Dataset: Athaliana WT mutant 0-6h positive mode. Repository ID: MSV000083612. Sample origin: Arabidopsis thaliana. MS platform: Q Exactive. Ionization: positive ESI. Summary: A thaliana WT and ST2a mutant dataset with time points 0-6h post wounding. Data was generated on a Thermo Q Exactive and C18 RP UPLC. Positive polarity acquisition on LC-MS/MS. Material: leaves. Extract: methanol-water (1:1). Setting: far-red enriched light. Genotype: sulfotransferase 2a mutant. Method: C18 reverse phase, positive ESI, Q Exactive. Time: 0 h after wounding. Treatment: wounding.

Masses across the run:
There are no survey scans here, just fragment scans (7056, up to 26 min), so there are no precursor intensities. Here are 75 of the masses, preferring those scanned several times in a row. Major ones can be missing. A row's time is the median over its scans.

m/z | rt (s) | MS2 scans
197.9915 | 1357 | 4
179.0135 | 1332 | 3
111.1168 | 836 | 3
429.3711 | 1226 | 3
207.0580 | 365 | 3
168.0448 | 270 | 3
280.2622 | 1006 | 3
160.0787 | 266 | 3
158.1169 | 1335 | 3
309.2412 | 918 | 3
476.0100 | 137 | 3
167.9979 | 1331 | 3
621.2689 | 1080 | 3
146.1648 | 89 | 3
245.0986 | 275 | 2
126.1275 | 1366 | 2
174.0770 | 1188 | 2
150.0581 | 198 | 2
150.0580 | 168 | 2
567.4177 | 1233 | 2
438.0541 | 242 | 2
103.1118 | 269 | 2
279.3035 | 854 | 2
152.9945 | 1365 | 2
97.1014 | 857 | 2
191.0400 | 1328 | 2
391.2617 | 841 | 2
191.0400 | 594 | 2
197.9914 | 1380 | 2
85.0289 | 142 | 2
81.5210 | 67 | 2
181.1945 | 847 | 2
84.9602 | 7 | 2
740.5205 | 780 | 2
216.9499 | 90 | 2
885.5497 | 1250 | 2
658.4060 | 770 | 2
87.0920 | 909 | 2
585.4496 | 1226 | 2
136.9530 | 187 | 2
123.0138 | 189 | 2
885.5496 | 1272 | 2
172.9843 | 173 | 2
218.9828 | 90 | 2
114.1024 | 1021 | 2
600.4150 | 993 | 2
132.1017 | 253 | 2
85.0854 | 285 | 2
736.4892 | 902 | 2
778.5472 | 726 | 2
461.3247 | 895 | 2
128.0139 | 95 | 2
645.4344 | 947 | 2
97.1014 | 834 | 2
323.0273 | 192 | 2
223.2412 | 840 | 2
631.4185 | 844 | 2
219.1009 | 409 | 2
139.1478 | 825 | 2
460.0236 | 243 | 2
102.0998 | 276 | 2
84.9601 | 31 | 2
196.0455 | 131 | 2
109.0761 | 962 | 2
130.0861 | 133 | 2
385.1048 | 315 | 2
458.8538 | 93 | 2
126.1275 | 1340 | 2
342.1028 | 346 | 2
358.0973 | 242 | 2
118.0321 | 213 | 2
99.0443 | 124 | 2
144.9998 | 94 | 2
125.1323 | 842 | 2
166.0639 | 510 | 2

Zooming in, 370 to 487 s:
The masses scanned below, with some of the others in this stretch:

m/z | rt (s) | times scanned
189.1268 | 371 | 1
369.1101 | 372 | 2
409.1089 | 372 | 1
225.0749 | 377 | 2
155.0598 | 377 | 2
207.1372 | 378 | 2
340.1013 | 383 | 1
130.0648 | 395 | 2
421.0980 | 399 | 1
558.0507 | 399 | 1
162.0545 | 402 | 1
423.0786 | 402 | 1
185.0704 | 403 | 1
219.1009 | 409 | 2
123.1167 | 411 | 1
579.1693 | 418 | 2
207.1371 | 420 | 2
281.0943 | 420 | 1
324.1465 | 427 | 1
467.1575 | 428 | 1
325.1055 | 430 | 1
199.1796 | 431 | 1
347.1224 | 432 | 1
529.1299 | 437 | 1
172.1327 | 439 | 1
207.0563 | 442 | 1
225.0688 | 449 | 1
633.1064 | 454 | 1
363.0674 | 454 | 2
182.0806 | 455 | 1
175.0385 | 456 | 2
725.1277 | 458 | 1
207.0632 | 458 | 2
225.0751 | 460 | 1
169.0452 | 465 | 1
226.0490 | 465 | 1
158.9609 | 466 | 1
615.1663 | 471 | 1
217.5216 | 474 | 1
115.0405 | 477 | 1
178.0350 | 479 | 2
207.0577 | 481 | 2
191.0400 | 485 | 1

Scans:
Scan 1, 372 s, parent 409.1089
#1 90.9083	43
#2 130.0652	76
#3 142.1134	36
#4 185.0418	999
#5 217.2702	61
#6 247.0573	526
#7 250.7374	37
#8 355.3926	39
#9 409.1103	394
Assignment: Likely formula C17H22O10 ([M+Na]+, ion C17H22NaO10+).
Fragment ions: m/z 185.0418 C6H10NaO5+; m/z 247.0573 C11H12NaO5+; m/z 409.1103 C17H22NaO10+ precursor

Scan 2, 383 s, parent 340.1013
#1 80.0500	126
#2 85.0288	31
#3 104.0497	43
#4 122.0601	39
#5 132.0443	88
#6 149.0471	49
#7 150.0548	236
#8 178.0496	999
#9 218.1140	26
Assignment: The ion is C15H18NO8+. Class: Organooxygen compounds.
Fragment ions: m/z 80.0500 C5H6N+; m/z 104.0497 C7H6N+; m/z 132.0443 C8H6NO+; m/z 150.0548 C8H8NO2+; m/z 178.0496 C9H8NO3+

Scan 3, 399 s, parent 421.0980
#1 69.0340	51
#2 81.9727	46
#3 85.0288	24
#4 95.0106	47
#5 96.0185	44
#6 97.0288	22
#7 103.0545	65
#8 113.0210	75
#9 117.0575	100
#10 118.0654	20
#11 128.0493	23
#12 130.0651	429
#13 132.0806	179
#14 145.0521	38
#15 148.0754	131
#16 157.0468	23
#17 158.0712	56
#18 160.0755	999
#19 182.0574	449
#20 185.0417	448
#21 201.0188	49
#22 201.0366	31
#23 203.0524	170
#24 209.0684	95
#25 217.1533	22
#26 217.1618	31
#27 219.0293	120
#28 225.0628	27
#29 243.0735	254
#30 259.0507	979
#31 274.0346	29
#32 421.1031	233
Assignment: Fragments with one fitting formula: 158.0712 C9H8N3+, 132.0806 C9H10N+, 130.0651 C9H8N+, 103.0545 C8H7+, 69.0340 C4H5O+. Commonly read as 130.0651 (indole methylene), though other structures fit. Ranked ion formulas (unconfirmed): C17H17N4O9+ 0.40. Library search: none.

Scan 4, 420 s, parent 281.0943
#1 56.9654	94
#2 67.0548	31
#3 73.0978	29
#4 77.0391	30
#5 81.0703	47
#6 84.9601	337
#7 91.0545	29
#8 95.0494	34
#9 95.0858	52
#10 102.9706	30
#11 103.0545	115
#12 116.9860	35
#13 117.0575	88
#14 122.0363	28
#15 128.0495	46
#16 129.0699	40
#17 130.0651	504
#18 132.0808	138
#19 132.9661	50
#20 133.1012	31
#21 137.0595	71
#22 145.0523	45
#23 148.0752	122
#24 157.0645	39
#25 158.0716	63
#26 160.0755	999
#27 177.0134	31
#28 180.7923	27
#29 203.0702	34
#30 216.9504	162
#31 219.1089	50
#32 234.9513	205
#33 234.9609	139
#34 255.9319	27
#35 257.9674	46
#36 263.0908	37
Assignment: Ion formula probably C13H17N2O3S+.
Fragment ions: m/z 81.0703 C6H9+; m/z 95.0858 C7H11+; m/z 103.0545 C8H7+; m/z 128.0495 C9H6N+; m/z 130.0651 C9H8N+; m/z 132.0808 C9H10N+; m/z 137.0595 C8H9O2+; m/z 148.0752 C9H10NO+; m/z 160.0755 C10H10NO+

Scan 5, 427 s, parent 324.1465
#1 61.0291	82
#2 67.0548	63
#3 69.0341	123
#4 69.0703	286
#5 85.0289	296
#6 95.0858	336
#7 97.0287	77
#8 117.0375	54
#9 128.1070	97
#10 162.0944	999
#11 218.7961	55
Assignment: Likely formula C13H25NO6S ([M+H]+, ion C13H26NO6S+). Class: Organooxygen compounds.
Fragment ions: m/z 61.0291 C2H5O2+; m/z 67.0548 C5H7+; m/z 69.0341 C4H5O+; m/z 69.0703 C5H9+; m/z 85.0289 C4H5O2+; m/z 95.0858 C7H11+; m/z 97.0287 C5H5O2+; m/z 117.0375 C5H9OS+; m/z 128.1070 C7H14NO+; m/z 162.0944 C7H16NOS+
Structure candidates for C13H25NO6S [M+H]+, most likely first: CCCCCCC(=NO)SC1OC(CO)C(O)C(O)C1O (in silico): 0.09; CC(C)CCCC(=NO)SC1OC(CO)C(O)C(O)C1O (in silico): 0.03; not listed: 0.88

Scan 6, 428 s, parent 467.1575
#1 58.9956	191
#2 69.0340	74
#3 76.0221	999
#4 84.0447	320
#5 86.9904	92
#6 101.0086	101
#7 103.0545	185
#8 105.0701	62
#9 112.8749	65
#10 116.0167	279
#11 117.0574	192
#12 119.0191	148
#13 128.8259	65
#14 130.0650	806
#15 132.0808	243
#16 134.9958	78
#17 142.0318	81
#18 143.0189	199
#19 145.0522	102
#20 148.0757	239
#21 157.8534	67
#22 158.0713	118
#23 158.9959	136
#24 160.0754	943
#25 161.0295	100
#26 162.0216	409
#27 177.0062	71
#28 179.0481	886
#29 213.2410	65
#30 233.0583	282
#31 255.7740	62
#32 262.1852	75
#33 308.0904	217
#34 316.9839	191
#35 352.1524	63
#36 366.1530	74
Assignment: [M+H]+ of C20H26N4O7S; a weak lead is gammaGluCys(4MeOI3M)Gly, COc1cccc2[nH]cc(CSCC(NC(=O)CCC(N)C(=O)O)C(=O)NCC(=O)O)c12 or something close to it. Class: Carboxylic acids and derivatives.
Fragment ions: m/z 58.9956 C2H3S+; m/z 69.0340 C4H5O+; m/z 76.0221 C2H6NS+; m/z 84.0447 C4H6NO+; m/z 86.9904 C3H3OS+; m/z 103.0545 C8H7+; m/z 105.0701 C8H9+; m/z 116.0167 C4H6NOS+; m/z 117.0574 C8H7N+•; m/z 130.0650 C9H8N+; m/z 132.0808 C9H10N+; m/z 142.0318 C6H8NOS+; m/z 148.0757 C9H10NO+; m/z 158.0713 C9H8N3+; m/z 158.9959 C2H7O6S+; m/z 160.0754 C10H10NO+

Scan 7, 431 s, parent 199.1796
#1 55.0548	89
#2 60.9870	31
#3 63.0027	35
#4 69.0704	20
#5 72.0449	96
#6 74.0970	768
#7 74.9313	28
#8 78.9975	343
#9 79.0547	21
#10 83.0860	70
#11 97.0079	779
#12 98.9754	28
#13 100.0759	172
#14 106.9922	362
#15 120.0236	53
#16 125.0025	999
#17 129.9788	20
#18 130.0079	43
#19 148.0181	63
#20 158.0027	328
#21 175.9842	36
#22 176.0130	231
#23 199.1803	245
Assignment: Likely formula C11H22N2O ([M+H]+, ion C11H23N2O+). Some main peaks are unassigned, so the spectrum may be mixed.

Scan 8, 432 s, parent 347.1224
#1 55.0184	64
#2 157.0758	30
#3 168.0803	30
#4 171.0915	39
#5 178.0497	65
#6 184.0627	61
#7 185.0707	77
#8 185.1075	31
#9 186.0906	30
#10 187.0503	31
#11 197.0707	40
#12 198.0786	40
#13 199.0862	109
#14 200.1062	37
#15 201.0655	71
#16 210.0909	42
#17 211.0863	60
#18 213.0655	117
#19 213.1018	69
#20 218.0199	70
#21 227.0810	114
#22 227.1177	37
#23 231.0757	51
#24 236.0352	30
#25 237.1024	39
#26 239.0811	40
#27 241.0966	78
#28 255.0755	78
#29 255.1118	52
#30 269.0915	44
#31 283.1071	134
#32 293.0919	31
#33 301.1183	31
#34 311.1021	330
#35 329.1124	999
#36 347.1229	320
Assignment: Likely formula C17H18N2O6 ([M+H]+, ion C17H19N2O6+).
Fragment ions: m/z 55.0184 C3H3O+; m/z 178.0497 C9H8NO3+; m/z 185.0707 C11H9N2O+; m/z 197.0707 C12H9N2O+; m/z 199.0862 C12H11N2O+; m/z 201.0655 C11H9N2O2+; m/z 210.0909 C14H12NO+; m/z 211.0863 C13H11N2O+; m/z 213.0655 C12H9N2O2+; m/z 213.1018 C13H13N2O+; m/z 227.0810 C13H11N2O2+; m/z 239.0811 C14H11N2O2+; m/z 241.0966 C14H13N2O2+; m/z 269.0915 C15H13N2O3+ (C2H6O3 lost); m/z 283.1071 C16H15N2O3+ (CH2O2 + H2O lost); m/z 311.1021 C17H15N2O4+ (2 H2O lost); m/z 329.1124 C17H17N2O5+ (H2O lost); m/z 347.1229 C17H19N2O6+ precursor

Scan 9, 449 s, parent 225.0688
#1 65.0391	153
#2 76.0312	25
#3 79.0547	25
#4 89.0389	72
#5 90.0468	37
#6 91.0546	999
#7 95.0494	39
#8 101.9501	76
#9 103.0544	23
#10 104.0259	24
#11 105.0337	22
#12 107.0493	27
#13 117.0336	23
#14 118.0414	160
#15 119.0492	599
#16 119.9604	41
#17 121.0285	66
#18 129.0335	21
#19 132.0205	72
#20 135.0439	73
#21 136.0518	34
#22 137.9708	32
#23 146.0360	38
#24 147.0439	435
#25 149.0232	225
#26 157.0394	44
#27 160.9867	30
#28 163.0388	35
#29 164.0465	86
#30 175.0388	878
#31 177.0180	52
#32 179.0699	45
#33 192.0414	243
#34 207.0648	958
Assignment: The ion is C10H13N2O2S+. This ion alone may not settle the call.
Fragment ions: m/z 65.0391 C5H5+; m/z 89.0389 C7H5+; m/z 91.0546 C7H7+; m/z 118.0414 C8H6O+•; m/z 119.0492 C8H7O+; m/z 121.0285 C7H5O2+; m/z 135.0439 C8H7O2+ (C2H6N2S lost); m/z 147.0439 C9H7O2+ (CH6N2S lost); m/z 157.0394 C9H5N2O+

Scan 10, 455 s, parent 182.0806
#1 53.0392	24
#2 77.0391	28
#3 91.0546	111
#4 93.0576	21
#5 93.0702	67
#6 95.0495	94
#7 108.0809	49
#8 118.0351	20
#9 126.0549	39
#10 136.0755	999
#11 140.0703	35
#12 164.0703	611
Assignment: Level 3: related to the [M+H-H2O]+ ion of 3,4-dihydroxyphenylglycol, OCC(O)c1ccc(O)c(O)c1, with +CH3N (+29.0265 Da). That gives C9H12NO3+. The formula is firmer than the structure.
Fragment ions: m/z 93.0702 C7H9+ (C2H3NO3 lost); m/z 95.0495 C6H7O+ (C3H5NO2 lost); m/z 108.0809 C7H10N+ (C2H2O3 lost); m/z 136.0755 C8H10NO+ (CH2O2 lost); m/z 140.0703 C7H10NO2+ (C2H2O lost); m/z 164.0703 C9H10NO2+ (H2O lost)

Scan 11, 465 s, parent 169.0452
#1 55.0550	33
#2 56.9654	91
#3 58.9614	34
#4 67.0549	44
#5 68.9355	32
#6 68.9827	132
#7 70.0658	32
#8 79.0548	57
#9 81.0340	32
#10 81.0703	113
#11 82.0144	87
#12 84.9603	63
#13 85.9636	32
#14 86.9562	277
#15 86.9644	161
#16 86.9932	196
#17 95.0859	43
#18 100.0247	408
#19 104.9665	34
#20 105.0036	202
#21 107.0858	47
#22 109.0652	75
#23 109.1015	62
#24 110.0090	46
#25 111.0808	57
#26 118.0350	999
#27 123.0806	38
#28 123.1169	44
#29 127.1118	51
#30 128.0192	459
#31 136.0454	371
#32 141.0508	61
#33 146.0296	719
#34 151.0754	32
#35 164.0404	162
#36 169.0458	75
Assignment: Likely magnesium adduct ion: MgC5H9N2O3+.

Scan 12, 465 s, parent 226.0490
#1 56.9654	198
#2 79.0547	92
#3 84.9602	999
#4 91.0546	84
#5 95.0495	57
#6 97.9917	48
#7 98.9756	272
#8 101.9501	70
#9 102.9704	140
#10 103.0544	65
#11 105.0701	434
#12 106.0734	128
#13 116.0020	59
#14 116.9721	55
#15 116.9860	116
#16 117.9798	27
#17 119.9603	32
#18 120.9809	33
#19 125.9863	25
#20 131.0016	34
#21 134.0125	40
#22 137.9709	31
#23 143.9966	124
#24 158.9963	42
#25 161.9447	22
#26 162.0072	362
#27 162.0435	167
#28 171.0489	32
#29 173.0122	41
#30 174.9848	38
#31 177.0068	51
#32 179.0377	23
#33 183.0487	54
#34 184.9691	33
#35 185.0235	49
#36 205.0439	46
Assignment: Likely calcium adduct ion: CaC7H12N3O3+.

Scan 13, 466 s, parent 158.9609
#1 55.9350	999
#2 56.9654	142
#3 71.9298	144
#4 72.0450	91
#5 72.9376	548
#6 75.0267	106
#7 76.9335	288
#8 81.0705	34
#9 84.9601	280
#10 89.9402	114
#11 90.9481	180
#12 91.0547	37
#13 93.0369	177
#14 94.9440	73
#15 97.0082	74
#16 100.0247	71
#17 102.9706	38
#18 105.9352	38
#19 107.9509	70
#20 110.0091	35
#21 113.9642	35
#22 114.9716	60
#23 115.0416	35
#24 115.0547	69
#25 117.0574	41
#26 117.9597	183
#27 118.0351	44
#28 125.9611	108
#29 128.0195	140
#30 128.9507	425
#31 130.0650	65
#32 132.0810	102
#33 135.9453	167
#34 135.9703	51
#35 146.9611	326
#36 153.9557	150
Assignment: Likely inorganic or metal-containing ion.

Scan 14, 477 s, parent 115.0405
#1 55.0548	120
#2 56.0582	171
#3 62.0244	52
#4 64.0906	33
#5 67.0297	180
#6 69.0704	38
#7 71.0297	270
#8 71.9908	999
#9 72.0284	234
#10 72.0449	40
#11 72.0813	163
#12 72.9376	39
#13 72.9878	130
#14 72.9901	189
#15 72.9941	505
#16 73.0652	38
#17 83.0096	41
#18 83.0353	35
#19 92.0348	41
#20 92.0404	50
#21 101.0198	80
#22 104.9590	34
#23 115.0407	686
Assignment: The ion is C5H8NS+. The selected precursor is its M+1 isotope peak.

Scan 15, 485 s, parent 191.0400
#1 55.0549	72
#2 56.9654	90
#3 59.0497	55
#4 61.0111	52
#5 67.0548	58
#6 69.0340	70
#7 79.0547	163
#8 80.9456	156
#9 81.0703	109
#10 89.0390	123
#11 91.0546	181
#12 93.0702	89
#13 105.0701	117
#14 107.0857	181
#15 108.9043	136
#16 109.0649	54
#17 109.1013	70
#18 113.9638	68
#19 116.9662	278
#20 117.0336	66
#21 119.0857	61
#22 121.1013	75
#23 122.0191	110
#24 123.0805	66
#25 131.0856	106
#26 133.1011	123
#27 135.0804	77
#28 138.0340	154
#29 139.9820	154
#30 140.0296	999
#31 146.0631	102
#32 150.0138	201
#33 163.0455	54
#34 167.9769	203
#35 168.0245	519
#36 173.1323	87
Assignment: Formula: undetermined. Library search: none.

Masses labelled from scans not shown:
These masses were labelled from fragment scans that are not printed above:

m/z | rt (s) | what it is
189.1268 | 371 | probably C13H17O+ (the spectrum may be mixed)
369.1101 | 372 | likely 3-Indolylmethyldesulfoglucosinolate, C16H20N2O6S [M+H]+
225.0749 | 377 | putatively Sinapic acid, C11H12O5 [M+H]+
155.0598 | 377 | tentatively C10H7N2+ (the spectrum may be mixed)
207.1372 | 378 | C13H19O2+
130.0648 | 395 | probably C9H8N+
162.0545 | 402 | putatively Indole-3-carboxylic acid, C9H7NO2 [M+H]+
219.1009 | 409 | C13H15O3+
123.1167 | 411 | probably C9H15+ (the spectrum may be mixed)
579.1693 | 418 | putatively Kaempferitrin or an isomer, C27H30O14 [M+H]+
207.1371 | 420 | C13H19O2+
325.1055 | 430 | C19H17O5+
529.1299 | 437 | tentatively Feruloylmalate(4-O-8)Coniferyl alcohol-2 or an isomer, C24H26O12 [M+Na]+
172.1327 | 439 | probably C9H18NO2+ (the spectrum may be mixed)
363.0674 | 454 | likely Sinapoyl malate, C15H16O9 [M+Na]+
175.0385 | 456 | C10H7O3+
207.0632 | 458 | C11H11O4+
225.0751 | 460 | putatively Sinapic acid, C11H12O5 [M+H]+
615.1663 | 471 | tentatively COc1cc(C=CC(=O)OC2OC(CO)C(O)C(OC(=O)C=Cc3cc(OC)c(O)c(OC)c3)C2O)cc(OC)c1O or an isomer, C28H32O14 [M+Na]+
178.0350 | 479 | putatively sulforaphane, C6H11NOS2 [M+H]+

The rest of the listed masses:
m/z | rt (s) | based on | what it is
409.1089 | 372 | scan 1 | probably C17H22O10 [M+Na]+
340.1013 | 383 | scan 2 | C15H18NO8+
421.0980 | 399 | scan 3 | unlabelled
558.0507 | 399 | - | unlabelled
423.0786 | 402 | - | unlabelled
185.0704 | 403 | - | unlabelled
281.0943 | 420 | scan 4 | tentatively C13H17N2O3S+
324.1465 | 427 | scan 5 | probably C13H25NO6S [M+H]+
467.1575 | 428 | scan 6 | tentatively gammaGluCys(4MeOI3M)Gly or an isomer, C20H26N4O7S [M+H]+
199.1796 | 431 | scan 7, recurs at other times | probably C11H22N2O [M+H]+ (the spectrum may be mixed) (perhaps background, or a peak's tail)
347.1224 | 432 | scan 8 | probably C17H18N2O6 [M+H]+
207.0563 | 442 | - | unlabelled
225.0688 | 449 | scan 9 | probably C10H13N2O2S+
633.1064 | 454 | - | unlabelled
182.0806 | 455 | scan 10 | C9H12NO3+
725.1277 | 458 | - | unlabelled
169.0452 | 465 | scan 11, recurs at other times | probably a magnesium adduct ion (perhaps background, or a peak's tail)
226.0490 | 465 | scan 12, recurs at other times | probably a calcium adduct ion (perhaps background, or a peak's tail)
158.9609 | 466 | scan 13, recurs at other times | probably an inorganic or metal-containing ion (perhaps background, or a peak's tail)
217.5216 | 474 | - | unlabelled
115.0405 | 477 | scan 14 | perhaps an isotope peak of C5H8NS+
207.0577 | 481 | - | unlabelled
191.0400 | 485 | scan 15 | unlabelled